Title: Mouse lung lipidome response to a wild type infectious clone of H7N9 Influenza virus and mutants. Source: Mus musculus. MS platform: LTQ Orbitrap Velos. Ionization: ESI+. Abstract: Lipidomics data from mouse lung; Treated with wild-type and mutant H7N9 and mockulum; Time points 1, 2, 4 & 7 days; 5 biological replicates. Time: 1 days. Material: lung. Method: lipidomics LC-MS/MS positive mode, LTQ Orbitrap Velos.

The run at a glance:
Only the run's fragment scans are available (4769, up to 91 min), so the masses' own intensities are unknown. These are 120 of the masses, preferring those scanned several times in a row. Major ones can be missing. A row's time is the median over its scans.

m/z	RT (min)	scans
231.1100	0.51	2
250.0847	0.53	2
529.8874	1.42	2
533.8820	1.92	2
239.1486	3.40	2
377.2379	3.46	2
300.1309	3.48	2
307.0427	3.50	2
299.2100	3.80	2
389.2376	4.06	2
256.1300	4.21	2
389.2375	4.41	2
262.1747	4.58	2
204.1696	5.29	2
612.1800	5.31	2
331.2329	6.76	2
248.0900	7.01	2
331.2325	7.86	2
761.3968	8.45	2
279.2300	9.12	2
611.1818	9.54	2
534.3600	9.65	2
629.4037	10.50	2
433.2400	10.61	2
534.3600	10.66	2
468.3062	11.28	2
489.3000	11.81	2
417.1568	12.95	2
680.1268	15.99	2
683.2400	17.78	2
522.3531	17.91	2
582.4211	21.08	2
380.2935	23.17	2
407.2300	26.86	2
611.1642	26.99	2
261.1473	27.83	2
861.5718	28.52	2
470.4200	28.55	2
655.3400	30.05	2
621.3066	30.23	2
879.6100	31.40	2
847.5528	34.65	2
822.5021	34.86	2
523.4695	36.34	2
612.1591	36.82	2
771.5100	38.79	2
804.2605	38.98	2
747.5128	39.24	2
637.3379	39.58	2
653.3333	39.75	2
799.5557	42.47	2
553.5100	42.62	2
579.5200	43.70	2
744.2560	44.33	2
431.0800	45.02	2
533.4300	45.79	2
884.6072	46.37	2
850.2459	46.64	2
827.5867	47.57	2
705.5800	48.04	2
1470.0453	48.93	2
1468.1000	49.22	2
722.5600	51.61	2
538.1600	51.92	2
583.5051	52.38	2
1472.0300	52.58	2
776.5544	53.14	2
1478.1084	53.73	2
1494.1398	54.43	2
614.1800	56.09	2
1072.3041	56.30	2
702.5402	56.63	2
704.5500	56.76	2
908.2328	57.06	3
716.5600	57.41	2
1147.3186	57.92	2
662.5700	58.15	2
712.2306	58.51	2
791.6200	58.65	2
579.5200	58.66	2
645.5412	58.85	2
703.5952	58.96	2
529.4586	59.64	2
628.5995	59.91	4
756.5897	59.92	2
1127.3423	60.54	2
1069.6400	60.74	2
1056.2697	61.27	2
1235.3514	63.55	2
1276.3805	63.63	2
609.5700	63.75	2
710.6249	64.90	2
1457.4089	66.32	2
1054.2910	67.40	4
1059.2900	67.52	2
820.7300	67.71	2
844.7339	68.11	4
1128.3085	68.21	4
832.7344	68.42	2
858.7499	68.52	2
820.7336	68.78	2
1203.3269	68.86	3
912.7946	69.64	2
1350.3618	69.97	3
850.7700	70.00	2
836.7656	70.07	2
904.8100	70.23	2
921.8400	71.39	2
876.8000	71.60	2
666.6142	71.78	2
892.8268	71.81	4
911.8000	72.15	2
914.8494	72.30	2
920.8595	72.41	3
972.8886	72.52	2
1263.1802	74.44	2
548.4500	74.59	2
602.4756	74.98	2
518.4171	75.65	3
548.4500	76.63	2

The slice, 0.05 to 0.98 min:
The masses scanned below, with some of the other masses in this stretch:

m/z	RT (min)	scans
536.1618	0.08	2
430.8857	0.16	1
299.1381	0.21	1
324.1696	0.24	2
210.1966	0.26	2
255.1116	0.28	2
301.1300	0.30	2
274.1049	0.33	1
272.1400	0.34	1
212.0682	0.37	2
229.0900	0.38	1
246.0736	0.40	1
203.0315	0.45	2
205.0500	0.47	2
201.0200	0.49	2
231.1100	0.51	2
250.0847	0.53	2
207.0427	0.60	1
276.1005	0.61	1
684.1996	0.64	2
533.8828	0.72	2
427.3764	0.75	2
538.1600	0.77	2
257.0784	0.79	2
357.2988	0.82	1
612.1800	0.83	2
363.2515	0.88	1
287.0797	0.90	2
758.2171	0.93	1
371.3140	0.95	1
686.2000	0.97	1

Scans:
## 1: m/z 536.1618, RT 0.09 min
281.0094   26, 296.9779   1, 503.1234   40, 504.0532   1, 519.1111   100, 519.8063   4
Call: Reads as siloxane background ion. This scan alone may not settle the call. Estimated probability 0.93.

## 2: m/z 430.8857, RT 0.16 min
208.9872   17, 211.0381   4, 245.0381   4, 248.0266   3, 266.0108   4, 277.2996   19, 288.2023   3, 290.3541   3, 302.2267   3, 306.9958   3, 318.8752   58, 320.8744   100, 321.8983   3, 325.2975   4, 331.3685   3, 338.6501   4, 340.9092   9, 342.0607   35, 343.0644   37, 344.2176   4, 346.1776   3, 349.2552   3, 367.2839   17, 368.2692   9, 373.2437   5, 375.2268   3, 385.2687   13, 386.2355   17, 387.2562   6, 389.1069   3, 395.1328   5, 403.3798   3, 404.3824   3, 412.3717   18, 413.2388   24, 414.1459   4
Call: Reads as inorganic or metal-containing ion. This scan alone may not settle the call. Estimated probability 0.78.

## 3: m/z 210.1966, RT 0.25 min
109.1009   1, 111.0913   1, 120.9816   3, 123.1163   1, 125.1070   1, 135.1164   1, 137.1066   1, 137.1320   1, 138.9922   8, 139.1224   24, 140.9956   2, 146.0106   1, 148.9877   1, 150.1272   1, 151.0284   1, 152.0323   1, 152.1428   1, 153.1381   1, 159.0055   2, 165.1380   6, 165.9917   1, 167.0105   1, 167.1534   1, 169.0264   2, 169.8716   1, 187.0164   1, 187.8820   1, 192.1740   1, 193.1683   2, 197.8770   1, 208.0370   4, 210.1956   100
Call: Best ion formula, uncertain: C12H24N3+. Estimated probability 0.54.
Fragment ions:
  111.0913 C6H11N2+ (loss of C6H13N)
  139.1224 C8H15N2+ (loss of C4H9N)
  165.1380 C10H17N2+ (loss of C2H7N)
  167.1534 C10H19N2+ (loss of C2H5N)
  193.1683 C12H21N2+ (loss of NH3)
  210.1956 precursor

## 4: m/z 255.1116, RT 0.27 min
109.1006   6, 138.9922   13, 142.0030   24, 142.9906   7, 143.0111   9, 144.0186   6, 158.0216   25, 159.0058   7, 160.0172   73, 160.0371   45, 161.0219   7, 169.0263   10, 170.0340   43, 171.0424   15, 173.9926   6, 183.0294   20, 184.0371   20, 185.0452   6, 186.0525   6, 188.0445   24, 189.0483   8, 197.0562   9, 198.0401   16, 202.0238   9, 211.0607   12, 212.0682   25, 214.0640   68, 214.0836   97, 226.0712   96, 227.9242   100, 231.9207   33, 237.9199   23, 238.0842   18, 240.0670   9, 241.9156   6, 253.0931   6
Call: Fragments with one fitting formula: 109.1006 C8H13+.

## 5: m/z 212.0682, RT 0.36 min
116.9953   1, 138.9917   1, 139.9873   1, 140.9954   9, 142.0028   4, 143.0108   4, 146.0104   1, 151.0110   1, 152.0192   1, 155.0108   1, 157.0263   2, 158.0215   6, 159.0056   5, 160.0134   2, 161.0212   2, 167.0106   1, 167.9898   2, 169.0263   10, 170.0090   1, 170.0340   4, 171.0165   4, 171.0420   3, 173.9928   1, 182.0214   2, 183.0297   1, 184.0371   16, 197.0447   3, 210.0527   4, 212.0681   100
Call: Neutral losses: C2H4 to 184.0371.

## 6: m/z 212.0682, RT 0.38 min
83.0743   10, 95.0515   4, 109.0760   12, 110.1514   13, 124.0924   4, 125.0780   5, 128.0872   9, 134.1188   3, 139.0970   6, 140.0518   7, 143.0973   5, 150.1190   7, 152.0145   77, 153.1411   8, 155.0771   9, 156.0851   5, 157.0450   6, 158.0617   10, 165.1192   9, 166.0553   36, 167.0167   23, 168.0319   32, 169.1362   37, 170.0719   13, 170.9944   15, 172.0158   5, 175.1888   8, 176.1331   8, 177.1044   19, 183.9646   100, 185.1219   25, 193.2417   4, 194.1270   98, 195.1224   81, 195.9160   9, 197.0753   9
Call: Fragments with one fitting formula: 109.0760 C6H9N2+.

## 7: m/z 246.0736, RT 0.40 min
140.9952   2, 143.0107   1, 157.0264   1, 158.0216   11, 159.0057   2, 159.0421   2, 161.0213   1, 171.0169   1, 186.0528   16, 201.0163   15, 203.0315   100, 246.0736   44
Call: Neutral losses: C2H7N to 201.0163, C2H4O2 to 186.0528.

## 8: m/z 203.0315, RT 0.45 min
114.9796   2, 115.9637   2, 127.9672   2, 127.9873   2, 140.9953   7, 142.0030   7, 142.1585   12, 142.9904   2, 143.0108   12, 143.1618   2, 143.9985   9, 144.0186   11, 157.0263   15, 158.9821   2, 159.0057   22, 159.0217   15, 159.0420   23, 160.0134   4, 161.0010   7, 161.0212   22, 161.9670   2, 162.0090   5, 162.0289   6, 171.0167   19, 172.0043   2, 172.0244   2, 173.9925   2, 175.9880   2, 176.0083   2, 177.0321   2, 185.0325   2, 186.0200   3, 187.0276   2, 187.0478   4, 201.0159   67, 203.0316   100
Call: Neutral losses: C2H2O to 161.0212, CO2 to 159.0420, CH2O2 to 157.0263, C2H4O2 to 143.0108. Tentative formulas, best first: C6H8ClN4O2+ 0.27; C5H8N4O3P+ 0.12.

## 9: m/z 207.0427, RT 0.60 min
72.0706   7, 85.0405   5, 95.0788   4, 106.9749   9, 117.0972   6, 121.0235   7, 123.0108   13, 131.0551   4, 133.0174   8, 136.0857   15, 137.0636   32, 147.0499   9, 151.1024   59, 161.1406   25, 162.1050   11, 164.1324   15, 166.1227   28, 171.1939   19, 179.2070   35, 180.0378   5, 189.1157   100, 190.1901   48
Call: No confident match or formula.

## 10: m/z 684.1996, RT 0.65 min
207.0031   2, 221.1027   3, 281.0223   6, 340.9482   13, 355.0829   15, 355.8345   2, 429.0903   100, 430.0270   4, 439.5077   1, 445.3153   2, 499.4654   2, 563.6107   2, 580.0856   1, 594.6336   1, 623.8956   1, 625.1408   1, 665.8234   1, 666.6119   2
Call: Reads as siloxane background ion. This scan alone may not settle the call. Estimated probability 0.93.

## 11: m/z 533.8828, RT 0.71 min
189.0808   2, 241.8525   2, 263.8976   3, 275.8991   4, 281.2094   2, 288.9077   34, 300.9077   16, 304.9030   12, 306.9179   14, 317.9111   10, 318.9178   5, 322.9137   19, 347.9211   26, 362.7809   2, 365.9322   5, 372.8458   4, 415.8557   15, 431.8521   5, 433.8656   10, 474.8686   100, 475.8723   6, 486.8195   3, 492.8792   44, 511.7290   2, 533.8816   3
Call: Reads as inorganic or metal-containing ion. Estimated probability 0.80.

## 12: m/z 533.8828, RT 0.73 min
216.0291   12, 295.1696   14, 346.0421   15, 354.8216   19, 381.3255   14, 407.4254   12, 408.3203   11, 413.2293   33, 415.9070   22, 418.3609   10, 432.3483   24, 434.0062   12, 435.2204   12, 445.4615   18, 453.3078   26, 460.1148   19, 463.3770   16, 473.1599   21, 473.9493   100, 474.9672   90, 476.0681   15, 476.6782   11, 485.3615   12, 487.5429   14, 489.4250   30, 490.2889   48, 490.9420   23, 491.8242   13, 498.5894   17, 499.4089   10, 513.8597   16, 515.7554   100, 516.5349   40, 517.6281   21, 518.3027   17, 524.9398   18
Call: Reads as inorganic or metal-containing ion. This scan alone may not settle the call. Estimated probability 0.78.

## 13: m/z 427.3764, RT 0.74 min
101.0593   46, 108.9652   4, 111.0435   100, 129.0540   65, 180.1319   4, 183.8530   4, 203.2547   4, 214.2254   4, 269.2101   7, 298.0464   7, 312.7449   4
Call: C26H51O4+; most likely C26H50O4 as [M+H]+. No structure assigned. Estimated probability 0.99. Class: Fatty Acyls.
Chance of each structure for C26H50O4 [M+H]+:
  bis(8-methylnonyl) hexanedioate, CC(C)CCCCCCCOC(=O)CCCCC(=O)OCCCCCCCC(C)C: 0.21
  didecyl hexanedioate, CCCCCCCCCCOC(=O)CCCCC(=O)OCCCCCCCCCC: 0.08
  bis(5-methyl-2-propan-2-ylhexyl) hexanedioate, CC(C)CCC(COC(=O)CCCCC(=O)OCC(CCC(C)C)C(C)C)C(C)C: 0.03
  something else: 0.68
Fragment ions:
  101.0593 C5H9O2+
  111.0435 C6H7O2+
  129.0540 C6H9O3+
  269.2101 C16H29O3+ (loss of C10H22O)

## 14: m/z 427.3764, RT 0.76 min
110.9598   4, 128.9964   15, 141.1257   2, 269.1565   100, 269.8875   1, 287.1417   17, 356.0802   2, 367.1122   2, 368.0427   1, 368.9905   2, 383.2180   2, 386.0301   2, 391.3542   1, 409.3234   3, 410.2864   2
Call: The ion is C26H51O4+. This scan alone may not settle the call. Some main peaks are unassigned, so the spectrum may be mixed.

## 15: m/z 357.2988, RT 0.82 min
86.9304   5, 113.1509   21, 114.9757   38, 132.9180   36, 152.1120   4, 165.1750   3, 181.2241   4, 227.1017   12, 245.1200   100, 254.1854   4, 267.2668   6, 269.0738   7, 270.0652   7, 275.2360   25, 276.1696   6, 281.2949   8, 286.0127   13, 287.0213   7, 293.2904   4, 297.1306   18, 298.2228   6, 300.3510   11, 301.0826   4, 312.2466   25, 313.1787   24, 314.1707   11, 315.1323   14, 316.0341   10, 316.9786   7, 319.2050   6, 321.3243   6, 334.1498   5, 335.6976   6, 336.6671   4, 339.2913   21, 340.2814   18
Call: Best ion formula, uncertain: C21H41O4+. This scan alone may not settle the call. Some main peaks are unassigned, so the spectrum may be mixed.

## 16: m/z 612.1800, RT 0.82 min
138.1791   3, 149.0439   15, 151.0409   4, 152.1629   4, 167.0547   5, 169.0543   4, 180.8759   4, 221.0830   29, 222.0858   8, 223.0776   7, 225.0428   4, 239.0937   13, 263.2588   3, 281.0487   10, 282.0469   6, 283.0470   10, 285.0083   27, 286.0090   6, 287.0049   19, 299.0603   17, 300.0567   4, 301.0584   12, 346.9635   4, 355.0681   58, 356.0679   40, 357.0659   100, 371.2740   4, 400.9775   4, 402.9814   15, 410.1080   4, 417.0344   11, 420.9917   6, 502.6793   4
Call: Reads as siloxane background ion. This scan alone may not settle the call. Estimated probability 0.91.

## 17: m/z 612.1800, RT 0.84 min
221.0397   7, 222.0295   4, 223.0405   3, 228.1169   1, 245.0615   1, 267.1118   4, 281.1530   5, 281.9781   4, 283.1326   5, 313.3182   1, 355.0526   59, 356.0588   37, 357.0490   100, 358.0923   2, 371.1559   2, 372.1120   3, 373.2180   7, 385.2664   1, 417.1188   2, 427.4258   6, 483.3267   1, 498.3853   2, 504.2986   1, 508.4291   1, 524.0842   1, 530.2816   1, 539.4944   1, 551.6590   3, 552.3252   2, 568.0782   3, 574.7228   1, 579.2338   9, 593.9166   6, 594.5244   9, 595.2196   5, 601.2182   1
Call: Reads as siloxane background ion. This scan alone may not settle the call. Estimated probability 0.93.

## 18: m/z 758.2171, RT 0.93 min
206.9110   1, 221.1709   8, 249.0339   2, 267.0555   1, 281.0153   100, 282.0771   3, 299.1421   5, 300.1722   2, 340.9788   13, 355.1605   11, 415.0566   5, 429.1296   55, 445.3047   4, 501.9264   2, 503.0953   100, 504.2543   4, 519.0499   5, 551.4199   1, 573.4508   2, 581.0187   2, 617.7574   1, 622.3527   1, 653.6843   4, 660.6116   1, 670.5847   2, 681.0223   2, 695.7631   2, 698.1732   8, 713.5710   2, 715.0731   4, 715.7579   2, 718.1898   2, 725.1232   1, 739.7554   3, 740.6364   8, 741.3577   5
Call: Reads as siloxane background ion. This scan alone may not settle the call. Estimated probability 0.93.

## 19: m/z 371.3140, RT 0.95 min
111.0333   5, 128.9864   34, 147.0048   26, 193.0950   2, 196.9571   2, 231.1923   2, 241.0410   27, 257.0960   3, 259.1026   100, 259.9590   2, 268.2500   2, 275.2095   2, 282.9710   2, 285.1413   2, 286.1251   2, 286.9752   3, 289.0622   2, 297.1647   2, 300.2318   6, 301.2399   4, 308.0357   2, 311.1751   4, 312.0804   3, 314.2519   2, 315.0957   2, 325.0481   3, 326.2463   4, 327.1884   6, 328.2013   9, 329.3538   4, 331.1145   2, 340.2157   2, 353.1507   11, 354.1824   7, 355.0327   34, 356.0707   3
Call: The ion is C22H43O4+. This scan alone may not settle the call. Some main peaks are unassigned, so the spectrum may be mixed.

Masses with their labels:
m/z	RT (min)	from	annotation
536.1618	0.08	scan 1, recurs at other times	probably a siloxane background ion (perhaps background, or a peak's tail)
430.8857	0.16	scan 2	probably an inorganic or metal-containing ion
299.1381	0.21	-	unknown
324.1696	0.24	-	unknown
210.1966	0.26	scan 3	tentatively C12H24N3+
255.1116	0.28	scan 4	unknown
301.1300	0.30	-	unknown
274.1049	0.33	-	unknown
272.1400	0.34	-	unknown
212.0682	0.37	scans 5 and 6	unknown
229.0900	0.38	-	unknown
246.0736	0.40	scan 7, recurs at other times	unknown (perhaps background, or a peak's tail)
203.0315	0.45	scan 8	unknown
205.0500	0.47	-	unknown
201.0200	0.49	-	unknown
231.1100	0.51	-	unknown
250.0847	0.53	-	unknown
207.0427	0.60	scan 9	unknown
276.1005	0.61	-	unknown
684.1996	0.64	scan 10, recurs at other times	probably a siloxane background ion (perhaps background, or a peak's tail)
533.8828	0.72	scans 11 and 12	probably an inorganic or metal-containing ion
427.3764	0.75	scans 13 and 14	probably C26H50O4 [M+H]+
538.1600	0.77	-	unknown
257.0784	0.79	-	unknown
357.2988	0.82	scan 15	tentatively C21H41O4+ (the spectrum may be mixed)
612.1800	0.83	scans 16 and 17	probably a siloxane background ion
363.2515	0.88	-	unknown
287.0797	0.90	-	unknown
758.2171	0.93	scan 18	probably a siloxane background ion
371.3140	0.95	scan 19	probably C22H43O4+ (the spectrum may be mixed)
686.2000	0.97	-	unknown